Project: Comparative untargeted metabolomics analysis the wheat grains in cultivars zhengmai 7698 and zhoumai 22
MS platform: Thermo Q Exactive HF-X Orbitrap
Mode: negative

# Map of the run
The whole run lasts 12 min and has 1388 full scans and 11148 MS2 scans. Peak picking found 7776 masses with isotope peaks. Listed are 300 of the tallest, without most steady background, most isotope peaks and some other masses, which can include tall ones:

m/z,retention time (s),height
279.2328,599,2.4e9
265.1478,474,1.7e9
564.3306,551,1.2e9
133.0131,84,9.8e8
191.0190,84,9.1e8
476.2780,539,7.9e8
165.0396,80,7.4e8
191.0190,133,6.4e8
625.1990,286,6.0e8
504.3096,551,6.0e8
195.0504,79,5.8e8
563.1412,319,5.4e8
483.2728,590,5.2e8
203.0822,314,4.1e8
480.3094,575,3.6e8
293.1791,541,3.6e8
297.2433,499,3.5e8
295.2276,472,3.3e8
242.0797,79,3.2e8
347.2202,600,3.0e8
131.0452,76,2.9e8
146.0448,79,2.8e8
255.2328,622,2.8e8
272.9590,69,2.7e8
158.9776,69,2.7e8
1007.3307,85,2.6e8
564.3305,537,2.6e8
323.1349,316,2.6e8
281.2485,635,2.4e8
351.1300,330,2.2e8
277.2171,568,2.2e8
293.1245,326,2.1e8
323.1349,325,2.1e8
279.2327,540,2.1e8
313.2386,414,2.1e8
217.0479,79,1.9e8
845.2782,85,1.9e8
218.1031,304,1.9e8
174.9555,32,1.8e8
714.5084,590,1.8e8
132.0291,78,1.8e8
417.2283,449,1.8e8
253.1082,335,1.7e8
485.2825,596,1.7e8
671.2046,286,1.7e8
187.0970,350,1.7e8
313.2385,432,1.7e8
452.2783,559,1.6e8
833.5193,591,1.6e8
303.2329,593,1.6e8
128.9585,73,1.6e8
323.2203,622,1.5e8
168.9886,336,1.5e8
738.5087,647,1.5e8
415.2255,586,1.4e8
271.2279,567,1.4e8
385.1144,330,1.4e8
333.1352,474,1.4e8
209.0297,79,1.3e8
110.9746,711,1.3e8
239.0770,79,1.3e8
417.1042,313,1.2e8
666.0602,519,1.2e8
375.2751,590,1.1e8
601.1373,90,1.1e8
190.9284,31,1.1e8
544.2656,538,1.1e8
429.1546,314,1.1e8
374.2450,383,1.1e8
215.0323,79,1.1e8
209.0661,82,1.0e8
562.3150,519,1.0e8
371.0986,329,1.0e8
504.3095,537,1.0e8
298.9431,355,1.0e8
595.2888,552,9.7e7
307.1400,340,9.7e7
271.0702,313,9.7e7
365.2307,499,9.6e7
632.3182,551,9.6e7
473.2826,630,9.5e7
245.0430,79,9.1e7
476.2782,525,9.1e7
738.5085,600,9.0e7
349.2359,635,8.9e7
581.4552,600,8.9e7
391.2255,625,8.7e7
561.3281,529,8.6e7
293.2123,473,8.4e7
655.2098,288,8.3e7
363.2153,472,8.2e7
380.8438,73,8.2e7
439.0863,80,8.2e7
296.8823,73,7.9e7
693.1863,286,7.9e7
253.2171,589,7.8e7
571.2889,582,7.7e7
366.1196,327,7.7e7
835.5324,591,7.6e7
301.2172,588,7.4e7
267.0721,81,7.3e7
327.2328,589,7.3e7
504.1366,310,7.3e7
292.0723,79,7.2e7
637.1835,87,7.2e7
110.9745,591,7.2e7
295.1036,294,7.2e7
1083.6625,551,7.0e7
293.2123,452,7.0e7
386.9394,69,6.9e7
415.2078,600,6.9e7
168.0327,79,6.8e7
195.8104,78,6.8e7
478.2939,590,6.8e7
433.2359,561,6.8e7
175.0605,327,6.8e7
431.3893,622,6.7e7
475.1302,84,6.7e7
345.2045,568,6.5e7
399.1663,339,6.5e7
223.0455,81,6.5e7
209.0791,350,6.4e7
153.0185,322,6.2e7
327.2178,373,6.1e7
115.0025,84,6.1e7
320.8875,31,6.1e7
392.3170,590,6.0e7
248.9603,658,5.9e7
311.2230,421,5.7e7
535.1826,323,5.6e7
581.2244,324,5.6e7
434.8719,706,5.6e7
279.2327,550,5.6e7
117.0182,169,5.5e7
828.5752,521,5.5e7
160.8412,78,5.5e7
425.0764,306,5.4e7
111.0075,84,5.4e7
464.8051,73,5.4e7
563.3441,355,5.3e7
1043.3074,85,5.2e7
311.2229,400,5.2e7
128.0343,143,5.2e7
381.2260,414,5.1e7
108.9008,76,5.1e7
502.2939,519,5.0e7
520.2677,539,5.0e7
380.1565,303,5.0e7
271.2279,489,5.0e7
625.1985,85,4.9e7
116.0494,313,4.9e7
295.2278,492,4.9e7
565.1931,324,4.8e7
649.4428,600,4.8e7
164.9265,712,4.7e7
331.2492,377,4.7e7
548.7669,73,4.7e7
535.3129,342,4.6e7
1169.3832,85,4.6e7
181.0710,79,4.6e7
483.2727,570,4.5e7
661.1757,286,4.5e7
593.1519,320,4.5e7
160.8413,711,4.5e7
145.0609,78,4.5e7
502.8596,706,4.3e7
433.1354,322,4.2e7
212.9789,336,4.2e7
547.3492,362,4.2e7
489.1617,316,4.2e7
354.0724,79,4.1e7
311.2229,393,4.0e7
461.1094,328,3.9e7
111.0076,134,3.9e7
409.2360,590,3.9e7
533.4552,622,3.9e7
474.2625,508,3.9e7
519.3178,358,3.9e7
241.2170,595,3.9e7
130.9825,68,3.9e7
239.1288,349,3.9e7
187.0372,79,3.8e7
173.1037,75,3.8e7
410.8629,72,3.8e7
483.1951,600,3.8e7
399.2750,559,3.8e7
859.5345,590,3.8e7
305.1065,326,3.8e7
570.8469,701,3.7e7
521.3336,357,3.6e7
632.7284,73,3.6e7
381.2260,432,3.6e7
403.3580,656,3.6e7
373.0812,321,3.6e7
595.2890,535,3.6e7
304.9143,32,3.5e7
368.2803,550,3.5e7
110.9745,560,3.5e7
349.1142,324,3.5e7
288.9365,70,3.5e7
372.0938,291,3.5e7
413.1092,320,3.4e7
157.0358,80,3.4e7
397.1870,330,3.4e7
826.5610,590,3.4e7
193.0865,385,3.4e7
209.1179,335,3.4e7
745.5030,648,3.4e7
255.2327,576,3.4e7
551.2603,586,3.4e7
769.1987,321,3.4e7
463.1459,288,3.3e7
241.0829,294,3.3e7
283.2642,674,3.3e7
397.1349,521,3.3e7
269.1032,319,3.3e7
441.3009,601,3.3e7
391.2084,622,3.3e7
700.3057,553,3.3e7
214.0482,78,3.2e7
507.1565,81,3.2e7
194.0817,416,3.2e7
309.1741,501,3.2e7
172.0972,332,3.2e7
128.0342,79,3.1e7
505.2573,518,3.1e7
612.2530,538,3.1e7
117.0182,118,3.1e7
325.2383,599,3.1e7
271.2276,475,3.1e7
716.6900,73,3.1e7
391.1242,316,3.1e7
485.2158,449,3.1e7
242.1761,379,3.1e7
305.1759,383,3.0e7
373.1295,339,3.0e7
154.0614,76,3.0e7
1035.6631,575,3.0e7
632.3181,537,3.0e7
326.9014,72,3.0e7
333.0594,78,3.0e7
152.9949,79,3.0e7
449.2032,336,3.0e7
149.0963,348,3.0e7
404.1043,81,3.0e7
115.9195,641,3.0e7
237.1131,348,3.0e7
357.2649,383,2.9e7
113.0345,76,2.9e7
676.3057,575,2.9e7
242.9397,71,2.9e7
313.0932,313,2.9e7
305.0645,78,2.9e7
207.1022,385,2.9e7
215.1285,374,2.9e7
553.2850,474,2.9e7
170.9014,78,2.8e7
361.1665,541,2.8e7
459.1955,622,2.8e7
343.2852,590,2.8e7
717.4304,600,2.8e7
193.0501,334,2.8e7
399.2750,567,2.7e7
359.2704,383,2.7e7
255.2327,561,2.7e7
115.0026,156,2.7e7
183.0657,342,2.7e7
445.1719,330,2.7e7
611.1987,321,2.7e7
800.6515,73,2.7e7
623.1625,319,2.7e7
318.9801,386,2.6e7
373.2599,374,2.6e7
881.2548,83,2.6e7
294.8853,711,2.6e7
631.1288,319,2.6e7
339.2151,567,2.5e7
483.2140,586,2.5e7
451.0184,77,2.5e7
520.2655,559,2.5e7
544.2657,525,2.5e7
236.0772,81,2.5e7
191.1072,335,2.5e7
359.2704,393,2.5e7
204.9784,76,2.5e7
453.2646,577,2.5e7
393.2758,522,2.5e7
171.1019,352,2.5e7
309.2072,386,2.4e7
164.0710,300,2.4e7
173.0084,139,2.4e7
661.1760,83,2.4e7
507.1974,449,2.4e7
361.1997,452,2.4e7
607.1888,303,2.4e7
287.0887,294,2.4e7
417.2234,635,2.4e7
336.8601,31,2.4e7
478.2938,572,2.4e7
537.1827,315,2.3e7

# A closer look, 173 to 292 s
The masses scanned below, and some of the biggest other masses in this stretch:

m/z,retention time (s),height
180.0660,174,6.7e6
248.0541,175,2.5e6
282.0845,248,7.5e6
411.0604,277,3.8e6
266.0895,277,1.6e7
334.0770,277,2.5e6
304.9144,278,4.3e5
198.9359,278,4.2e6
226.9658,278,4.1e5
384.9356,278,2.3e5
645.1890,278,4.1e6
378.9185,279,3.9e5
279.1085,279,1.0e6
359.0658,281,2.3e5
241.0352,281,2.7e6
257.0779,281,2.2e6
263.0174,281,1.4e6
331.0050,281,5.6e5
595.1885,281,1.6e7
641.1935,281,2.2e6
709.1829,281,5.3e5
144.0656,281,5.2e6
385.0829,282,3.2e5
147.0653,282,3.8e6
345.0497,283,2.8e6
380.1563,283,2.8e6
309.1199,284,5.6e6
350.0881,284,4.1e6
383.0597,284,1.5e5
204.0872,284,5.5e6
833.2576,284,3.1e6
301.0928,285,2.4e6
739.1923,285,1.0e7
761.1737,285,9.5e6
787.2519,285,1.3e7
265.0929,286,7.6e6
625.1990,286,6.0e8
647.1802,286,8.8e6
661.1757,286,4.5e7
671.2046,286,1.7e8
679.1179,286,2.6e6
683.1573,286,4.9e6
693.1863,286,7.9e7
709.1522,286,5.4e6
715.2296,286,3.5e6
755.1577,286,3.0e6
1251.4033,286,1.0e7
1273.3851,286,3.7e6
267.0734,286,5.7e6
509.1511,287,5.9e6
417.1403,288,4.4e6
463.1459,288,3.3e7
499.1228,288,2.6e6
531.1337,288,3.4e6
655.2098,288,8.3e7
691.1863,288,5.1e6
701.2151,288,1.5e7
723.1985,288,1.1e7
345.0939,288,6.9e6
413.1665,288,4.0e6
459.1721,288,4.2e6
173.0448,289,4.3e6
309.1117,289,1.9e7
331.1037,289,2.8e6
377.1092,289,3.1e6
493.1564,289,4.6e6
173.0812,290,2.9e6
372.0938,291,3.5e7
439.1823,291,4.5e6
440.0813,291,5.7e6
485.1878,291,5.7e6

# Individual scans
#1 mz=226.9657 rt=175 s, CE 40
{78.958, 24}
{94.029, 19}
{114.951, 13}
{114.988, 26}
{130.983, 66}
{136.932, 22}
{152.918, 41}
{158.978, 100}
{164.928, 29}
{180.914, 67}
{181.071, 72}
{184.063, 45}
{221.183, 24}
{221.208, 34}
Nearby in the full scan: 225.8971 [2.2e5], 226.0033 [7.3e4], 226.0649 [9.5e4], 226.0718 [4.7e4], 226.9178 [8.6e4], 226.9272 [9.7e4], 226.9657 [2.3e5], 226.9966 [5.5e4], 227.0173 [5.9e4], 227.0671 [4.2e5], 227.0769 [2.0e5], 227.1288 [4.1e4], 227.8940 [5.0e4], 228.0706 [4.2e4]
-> Reads as inorganic or metal-containing ion. A better scan would help confirm this. Estimated probability 0.78. The spectrum may be mixed.

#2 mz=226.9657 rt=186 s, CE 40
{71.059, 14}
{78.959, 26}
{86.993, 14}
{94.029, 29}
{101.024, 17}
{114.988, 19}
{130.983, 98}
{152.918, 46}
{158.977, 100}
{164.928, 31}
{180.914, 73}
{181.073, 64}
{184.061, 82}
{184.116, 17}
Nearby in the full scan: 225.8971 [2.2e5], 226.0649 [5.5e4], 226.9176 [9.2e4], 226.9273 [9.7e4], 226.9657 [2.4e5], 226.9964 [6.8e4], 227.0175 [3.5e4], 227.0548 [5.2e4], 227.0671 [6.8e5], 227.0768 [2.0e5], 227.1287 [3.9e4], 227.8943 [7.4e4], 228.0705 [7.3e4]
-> Reads as inorganic or metal-containing ion. A better scan would help confirm this. Estimated probability 0.78. The spectrum may be mixed.

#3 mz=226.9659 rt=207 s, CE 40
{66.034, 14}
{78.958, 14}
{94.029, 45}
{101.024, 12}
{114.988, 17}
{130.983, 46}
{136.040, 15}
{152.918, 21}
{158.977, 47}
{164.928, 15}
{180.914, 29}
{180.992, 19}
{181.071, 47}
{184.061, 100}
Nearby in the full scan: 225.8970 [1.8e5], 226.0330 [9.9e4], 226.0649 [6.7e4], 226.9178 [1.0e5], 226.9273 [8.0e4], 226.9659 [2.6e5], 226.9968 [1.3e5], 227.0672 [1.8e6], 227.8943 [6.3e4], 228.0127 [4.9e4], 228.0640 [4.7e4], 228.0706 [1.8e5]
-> Reads as inorganic or metal-containing ion. A better scan would help confirm this. Estimated probability 0.78. The spectrum may be mixed.

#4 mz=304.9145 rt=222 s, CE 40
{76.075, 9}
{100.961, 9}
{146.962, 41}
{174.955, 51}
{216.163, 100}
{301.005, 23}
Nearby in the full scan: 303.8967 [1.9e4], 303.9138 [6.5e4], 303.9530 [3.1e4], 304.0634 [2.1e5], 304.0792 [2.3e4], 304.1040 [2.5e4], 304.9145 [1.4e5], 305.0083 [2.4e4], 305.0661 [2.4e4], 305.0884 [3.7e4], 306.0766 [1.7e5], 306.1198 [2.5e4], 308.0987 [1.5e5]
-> Reads as inorganic or metal-containing ion. A better scan would help confirm this. Estimated probability 0.78.

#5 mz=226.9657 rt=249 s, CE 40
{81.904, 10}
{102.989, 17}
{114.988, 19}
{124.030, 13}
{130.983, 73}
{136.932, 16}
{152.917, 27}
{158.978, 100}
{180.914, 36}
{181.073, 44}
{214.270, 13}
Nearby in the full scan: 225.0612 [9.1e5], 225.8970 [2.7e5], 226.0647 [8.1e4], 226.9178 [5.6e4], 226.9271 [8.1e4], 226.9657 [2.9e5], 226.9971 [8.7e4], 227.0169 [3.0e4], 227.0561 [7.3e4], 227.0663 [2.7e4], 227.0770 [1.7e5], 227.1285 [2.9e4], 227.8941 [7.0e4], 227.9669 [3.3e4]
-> Reads as inorganic or metal-containing ion. Estimated probability 0.80. The spectrum may be mixed.

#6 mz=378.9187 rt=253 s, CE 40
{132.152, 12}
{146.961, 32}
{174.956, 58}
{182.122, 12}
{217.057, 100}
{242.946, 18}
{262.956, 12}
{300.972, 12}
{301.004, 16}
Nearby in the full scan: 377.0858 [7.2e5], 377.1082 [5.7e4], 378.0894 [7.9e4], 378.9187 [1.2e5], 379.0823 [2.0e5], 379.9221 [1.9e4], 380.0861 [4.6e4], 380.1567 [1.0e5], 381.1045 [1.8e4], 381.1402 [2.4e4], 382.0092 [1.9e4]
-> Reads as inorganic or metal-containing ion. A better scan would help confirm this. Estimated probability 0.78. The spectrum may be mixed.

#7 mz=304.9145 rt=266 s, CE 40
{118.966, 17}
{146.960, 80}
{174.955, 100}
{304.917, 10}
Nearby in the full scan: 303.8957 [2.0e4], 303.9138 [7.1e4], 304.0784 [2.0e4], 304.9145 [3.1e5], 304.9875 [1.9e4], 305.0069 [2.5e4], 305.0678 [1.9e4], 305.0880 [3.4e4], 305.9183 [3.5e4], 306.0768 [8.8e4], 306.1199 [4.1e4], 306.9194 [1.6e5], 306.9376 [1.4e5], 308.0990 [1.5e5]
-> Reads as inorganic or metal-containing ion. Estimated probability 0.80.

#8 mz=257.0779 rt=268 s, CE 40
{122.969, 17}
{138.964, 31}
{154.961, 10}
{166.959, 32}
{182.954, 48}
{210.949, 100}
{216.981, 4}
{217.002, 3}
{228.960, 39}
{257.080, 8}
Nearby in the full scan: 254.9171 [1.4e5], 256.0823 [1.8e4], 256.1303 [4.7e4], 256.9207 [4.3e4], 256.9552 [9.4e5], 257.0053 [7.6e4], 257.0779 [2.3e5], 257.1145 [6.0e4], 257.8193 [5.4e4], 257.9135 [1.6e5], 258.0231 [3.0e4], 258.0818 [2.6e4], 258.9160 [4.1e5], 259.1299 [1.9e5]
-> Reads as inorganic or metal-containing ion. Estimated probability 0.80. The spectrum may be mixed.

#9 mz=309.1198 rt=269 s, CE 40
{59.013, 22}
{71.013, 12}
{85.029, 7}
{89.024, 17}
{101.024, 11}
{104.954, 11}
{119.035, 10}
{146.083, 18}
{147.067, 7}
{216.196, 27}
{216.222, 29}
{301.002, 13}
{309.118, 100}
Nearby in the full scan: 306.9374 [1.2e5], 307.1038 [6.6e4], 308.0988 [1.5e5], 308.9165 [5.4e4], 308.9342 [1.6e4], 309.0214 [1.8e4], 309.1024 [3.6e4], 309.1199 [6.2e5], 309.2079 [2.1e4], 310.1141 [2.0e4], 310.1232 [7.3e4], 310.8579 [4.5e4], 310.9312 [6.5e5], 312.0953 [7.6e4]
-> Neutral losses: C6H10O5 to 147.067. Assigned ions: 119.035 C4H7O4-, 101.024 C4H5O3-, 89.024 C3H5O3-, 85.029 C4H5O2-, 71.013 C3H3O2-, 59.013 C2H3O2-. Tentative composition C12H21O9-.

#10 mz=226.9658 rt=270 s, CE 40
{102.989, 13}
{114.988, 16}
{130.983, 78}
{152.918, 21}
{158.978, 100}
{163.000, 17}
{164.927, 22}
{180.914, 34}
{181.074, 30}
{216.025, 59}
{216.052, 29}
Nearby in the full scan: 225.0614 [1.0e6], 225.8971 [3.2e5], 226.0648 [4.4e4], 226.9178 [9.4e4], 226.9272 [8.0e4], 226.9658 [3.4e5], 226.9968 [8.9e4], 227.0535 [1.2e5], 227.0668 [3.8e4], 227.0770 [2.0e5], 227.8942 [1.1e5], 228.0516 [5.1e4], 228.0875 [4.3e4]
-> Reads as inorganic or metal-containing ion. Estimated probability 0.80. The spectrum may be mixed.

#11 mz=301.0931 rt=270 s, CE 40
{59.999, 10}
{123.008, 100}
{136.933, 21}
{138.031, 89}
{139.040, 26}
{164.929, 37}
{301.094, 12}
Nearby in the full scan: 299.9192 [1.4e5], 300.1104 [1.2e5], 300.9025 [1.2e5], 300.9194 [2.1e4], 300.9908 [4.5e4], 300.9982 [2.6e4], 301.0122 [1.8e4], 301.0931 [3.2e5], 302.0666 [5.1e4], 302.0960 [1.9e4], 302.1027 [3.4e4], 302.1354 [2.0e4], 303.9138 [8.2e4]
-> Neutral losses: C6H10O5 to 139.040. Tentative composition C13H17O8-. Estimated probability 0.65.
Structure candidates for C13H18O8 [M-H]-, most likely first:
- Tachioside, COc1cc(OC2OC(CO)C(O)C(O)C2O)ccc1O, p=12%
- Methoxybenzenediol + O-Hex, COc1cc(O)ccc1OC1OC(CO)C(O)C(O)C1O, p=5%
- none of these, p=83%

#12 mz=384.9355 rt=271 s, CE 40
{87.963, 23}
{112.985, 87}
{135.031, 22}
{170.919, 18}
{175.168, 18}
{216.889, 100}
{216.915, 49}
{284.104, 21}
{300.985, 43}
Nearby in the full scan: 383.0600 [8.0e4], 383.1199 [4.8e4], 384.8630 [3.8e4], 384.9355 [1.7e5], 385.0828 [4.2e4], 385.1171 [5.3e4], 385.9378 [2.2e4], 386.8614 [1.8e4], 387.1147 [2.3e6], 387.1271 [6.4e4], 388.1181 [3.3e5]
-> Reads as inorganic or metal-containing ion. Estimated probability 0.65.

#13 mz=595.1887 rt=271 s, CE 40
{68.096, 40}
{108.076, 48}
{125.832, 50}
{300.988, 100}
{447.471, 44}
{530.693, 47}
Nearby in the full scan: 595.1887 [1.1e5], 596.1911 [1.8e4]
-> Ion formula C24H35O17-; adduct and structure open. A better scan would help confirm this. Much of the strong signal is not assigned to this ion.

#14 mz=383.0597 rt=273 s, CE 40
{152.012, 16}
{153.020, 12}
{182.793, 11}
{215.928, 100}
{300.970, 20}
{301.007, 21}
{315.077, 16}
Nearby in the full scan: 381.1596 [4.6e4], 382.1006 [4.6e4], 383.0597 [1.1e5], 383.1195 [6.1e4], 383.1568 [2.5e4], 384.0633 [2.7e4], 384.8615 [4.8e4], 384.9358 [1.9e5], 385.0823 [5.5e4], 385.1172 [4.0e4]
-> Tentative composition C14H16NaO11-. This ion alone may not settle the call. Much of the strong signal is not assigned to this ion.

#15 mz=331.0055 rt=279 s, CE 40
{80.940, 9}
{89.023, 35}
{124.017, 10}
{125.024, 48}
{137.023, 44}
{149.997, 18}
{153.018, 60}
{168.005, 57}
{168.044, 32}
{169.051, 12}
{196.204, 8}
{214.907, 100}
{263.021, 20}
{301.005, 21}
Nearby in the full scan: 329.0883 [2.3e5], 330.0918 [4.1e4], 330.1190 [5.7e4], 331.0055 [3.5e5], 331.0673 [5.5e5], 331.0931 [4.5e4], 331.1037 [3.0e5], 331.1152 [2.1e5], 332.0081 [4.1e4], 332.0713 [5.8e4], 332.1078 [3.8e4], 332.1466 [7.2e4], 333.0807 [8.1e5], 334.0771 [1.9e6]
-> No formula scored well. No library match. The spectrum may be mixed.

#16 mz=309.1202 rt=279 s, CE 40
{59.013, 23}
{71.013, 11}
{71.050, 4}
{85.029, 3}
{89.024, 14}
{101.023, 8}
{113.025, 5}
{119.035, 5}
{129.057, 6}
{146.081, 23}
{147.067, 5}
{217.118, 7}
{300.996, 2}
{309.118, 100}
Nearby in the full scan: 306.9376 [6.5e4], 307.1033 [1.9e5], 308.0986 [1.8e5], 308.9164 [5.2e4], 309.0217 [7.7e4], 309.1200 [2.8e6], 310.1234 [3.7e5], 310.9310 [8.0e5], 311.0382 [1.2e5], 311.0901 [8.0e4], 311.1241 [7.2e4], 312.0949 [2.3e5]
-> Neutral losses: C6H10O5 to 147.067, C6H12O6 to 129.057. Tentative composition C12H21O9-. A better scan would help confirm this. Estimated probability 0.81.
Structure candidates for C12H22O9 [M-H]-, most likely first:
- CC1OC(C)(OC2OC(CO)C(O)C(O)C2O)C(O)C1O, p=10%
- OCC1OC(OC2CC(O)C(O)OC2CO)C(O)CC1O, p=6%
- OCC1OC(OCC2CC(O)C(O)CO2)C(O)C(O)C1O, p=5%
- CC1OCC(OC2OC(CO)C(O)C(O)C2O)C(O)C1O, p=5%
- CC1OC(CO)C(O)C1OC1OC(CO)C(O)C(O)C1O, p=5%
- none of these, p=69%

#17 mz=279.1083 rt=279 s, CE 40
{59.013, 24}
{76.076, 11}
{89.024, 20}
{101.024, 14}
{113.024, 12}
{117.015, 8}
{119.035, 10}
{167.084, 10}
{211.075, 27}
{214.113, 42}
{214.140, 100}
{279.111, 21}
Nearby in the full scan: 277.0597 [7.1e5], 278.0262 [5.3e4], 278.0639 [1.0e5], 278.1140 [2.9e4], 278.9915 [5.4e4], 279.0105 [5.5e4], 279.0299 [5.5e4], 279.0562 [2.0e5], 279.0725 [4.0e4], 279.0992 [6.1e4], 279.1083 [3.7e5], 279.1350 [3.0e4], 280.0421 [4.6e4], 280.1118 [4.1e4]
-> Tentative composition C11H19O8-. Much of the strong signal is not assigned to this ion. The spectrum may be mixed.

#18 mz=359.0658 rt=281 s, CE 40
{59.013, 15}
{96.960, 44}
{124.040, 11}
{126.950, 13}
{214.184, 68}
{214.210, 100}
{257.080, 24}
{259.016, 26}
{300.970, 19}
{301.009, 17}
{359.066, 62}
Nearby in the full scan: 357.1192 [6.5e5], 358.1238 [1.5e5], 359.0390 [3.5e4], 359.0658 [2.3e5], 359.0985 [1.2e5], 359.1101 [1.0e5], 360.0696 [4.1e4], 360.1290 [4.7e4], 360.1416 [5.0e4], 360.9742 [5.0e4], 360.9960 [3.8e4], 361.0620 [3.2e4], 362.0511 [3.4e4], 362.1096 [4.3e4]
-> No formula scored well. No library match. The spectrum may be mixed.

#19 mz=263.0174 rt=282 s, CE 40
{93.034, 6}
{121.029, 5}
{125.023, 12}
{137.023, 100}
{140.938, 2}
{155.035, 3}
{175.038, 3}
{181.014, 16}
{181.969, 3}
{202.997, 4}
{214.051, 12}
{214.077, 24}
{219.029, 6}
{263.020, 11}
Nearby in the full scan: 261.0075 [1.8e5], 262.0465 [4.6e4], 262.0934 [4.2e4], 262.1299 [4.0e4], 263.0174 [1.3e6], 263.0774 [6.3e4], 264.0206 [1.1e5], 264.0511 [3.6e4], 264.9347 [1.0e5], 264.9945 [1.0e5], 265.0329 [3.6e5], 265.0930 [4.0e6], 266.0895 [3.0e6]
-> Ion formula C10H8NaO7-; adduct and structure open. This ion alone may not settle the call. Estimated probability 0.92.

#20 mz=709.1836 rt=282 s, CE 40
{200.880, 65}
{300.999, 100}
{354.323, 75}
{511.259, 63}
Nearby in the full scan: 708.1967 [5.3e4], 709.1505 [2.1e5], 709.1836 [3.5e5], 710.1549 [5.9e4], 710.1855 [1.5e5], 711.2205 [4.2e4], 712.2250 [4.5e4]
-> Comes out with scan 13, and together they fit one molecule, C24H36O17, as [M-H]- there and [M+CF3COO]- here. The ion is then C26H36F3O19-.

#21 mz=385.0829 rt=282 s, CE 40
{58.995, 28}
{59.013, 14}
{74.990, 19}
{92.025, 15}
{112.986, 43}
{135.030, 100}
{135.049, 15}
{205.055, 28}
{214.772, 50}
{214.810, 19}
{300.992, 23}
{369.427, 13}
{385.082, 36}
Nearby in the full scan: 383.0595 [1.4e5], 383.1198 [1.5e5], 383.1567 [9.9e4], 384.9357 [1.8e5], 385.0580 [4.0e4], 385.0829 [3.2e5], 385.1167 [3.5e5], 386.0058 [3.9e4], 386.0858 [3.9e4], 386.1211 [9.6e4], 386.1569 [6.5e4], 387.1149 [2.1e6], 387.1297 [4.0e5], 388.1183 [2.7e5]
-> No formula scored well. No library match. The spectrum may be mixed.

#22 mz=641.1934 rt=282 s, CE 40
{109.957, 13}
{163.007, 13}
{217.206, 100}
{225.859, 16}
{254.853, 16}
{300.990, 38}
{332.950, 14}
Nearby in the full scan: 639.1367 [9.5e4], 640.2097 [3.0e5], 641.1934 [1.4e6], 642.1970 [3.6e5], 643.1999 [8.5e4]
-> Comes out with scan 13, and the two masses fit one molecule, C24H36O17, as [M-H]- there and [M+HCOO]- here. That would make the ion C25H37O19-.

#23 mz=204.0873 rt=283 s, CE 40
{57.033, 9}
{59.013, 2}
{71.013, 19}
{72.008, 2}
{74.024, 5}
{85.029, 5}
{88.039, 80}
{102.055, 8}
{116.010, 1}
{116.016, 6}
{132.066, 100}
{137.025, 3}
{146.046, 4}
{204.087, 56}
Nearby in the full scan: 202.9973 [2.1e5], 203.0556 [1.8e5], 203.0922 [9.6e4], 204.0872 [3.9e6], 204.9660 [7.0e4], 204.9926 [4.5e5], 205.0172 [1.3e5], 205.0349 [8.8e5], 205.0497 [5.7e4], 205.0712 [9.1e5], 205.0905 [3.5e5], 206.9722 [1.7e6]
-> Ion formula C8H14NO5-; adduct and structure open. Estimated probability 1.00.

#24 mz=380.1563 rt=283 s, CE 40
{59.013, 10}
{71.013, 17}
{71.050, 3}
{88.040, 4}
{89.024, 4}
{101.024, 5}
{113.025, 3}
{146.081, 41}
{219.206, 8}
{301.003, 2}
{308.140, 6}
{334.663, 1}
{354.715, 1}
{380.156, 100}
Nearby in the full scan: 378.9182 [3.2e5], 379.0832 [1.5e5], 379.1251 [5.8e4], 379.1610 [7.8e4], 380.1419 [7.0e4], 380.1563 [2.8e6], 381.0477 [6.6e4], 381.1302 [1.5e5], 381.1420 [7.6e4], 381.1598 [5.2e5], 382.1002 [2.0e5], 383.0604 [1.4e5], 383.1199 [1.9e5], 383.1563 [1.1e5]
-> No formula scored well. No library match.

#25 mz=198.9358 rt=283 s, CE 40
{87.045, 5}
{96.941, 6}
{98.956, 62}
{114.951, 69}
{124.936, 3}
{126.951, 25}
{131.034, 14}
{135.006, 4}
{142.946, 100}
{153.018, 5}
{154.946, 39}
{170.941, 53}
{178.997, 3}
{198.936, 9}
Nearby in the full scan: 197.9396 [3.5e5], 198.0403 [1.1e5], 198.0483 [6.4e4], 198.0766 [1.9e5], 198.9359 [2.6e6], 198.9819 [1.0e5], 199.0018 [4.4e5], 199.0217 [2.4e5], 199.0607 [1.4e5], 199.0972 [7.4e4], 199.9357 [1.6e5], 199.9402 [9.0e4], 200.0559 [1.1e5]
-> Reads as inorganic or metal-containing ion. Estimated probability 0.80.

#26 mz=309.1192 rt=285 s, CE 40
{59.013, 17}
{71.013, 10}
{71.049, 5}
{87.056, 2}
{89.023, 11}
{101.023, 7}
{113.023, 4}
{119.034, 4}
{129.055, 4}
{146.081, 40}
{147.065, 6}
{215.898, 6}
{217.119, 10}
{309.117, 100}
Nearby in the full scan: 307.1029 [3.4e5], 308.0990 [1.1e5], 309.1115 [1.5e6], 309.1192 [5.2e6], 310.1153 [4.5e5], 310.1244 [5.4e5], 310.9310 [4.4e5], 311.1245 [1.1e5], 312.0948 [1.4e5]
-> Neutral losses: C6H10O5 to 147.065, C6H12O6 to 129.055. No formula scored well. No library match.

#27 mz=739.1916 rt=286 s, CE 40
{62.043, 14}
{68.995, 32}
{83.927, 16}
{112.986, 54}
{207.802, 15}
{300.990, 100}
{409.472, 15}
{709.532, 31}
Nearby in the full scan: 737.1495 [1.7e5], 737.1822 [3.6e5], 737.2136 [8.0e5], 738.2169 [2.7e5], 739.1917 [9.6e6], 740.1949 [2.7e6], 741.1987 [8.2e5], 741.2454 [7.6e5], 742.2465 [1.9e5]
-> Ion formula C27H38F3O20-; adduct and structure open. This ion alone may not settle the call.

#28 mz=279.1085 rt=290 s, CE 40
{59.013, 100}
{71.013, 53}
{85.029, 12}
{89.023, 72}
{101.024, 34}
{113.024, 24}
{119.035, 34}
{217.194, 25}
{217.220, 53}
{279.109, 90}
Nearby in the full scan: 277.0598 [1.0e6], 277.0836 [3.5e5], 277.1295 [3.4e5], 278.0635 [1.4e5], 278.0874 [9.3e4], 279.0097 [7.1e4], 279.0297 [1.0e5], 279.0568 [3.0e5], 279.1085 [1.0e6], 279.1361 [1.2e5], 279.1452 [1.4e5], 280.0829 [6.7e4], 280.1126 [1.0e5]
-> No formula scored well. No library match.

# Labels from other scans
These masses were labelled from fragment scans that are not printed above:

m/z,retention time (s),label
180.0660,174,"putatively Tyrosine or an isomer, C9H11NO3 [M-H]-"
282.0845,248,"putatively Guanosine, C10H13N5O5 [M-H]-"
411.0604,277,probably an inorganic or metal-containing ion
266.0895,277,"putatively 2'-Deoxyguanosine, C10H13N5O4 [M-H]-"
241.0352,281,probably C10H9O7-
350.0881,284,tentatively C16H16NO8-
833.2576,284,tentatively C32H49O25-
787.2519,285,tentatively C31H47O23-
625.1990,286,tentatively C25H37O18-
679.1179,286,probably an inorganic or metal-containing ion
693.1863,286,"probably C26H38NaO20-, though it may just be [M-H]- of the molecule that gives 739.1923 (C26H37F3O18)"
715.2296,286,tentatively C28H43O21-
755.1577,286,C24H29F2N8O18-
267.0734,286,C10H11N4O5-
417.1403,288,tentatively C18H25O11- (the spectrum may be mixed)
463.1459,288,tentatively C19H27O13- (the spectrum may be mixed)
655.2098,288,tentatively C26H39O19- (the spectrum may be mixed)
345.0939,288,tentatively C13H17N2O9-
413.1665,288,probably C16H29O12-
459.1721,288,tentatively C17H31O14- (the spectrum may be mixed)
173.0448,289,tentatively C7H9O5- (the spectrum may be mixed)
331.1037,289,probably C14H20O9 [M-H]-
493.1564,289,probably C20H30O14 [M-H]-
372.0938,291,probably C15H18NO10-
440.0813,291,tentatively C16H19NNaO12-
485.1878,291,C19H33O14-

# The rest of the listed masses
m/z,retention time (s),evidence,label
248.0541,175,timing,probably [M-H+HCOONa]- of the molecule that gives 180.0660 (putatively Tyrosine or an isomer)
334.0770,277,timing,probably [M-H+HCOONa]- of the molecule that gives 266.0895 (putatively 2'-Deoxyguanosine)
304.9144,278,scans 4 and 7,probably an inorganic or metal-containing ion
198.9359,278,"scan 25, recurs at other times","probably an inorganic or metal-containing ion (perhaps background, or a peak's tail)"
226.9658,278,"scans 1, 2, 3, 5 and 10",probably an inorganic or metal-containing ion
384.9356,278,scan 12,probably an inorganic or metal-containing ion
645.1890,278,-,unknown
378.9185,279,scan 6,probably an inorganic or metal-containing ion
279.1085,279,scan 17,tentatively C11H19O8- (the spectrum may be mixed)
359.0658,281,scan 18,unknown
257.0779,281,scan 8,probably an inorganic or metal-containing ion
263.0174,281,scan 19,probably C10H8NaO7-
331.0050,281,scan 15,unknown
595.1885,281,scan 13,"probably C24H35O17- (the spectrum may be mixed), which with 641.1935 and 709.1829 fits [M-H]- of C24H36O17"
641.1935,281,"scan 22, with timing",probably [M+HCOO]- of the molecule that gives 595.1885 (C24H36O17)
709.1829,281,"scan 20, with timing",probably [M+CF3COO]- of the molecule that gives 595.1885 (C24H36O17)
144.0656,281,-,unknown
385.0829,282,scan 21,unknown
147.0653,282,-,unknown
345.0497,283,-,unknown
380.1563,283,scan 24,unknown
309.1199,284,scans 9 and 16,tentatively C12H21O9-
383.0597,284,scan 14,tentatively C14H16NaO11- (the spectrum may be mixed)
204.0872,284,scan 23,C8H14NO5-
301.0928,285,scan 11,tentatively C13H17O8-
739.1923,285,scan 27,"probably C27H38F3O20-, which with 761.1737 fits [M+HCOO]- of C26H37F3O18"
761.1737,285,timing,probably [M-H+HCOONa]- of the molecule that gives 739.1923 (C26H37F3O18)
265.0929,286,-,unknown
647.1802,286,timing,probably [M+Na-2H]- of the molecule that gives 625.1990 (tentatively C25H38O18)
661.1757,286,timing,probably [M+Cl]- of the molecule that gives 625.1990 (tentatively C25H38O18)
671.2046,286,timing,probably [M+HCOO]- of the molecule that gives 625.1990 (tentatively C25H38O18)
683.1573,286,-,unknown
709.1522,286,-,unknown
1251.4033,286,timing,probably [2M-H]- of the molecule that gives 625.1990 (tentatively C25H38O18)
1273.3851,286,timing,probably [2M+Na-2H]- of the molecule that gives 625.1990 (tentatively C25H38O18)
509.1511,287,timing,probably [M+HCOO]- of the molecule that gives 463.1459 (tentatively C19H28O13)
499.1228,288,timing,probably [M+Cl]- of the molecule that gives 463.1459 (tentatively C19H28O13)
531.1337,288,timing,probably [M-H+HCOONa]- of the molecule that gives 463.1459 (tentatively C19H28O13)
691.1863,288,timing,probably [M+Cl]- of the molecule that gives 655.2098 (tentatively C26H40O19)
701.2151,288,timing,probably [M+HCOO]- of the molecule that gives 655.2098 (tentatively C26H40O19)
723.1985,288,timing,probably [M-H+HCOONa]- of the molecule that gives 655.2098 (tentatively C26H40O19)
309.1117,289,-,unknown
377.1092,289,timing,probably [M+HCOO]- of the molecule that gives 331.1037 (C14H20O9)
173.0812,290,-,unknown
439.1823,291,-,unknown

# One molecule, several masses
- At 174 s, 2 masses probably come from one molecule, putatively Tyrosine or an isomer (C9H11NO3): 180.0660 [M-H]- and 248.0541 [M-H+HCOONa]-.
- At 277 s, 2 masses probably come from one molecule, putatively 2'-Deoxyguanosine (C10H13N5O4): 266.0895 [M-H]- and 334.0770 [M-H+HCOONa]-.
- At 281 s, 3 masses probably come from one molecule, C24H36O17: 595.1885 [M-H]-, 641.1935 [M+HCOO]- and 709.1829 [M+CF3COO]-.
- At 285 s, 2 masses probably come from one molecule, C26H37F3O18: 739.1923 [M+HCOO]- and 761.1737 [M-H+HCOONa]-.
- At 286 s, 6 masses probably come from one molecule, C25H38O18: 625.1990 [M-H]-, 671.2046 [M+HCOO]-, 661.1757 [M+Cl]-, 647.1802 [M+Na-2H]-, 1251.4033 [2M-H]- and 1273.3851 [2M+Na-2H]-.
- At 288 s, 4 masses probably come from one molecule, C26H40O19: 655.2098 [M-H]-, 701.2151 [M+HCOO]-, 691.1863 [M+Cl]- and 723.1985 [M-H+HCOONa]-.
- At 288 s, 4 masses probably come from one molecule, C19H28O13: 463.1459 [M-H]-, 509.1511 [M+HCOO]-, 499.1228 [M+Cl]- and 531.1337 [M-H+HCOONa]-.
- At 289 s, 2 masses probably come from one molecule, C14H20O9: 331.1037 [M-H]- and 377.1092 [M+HCOO]-.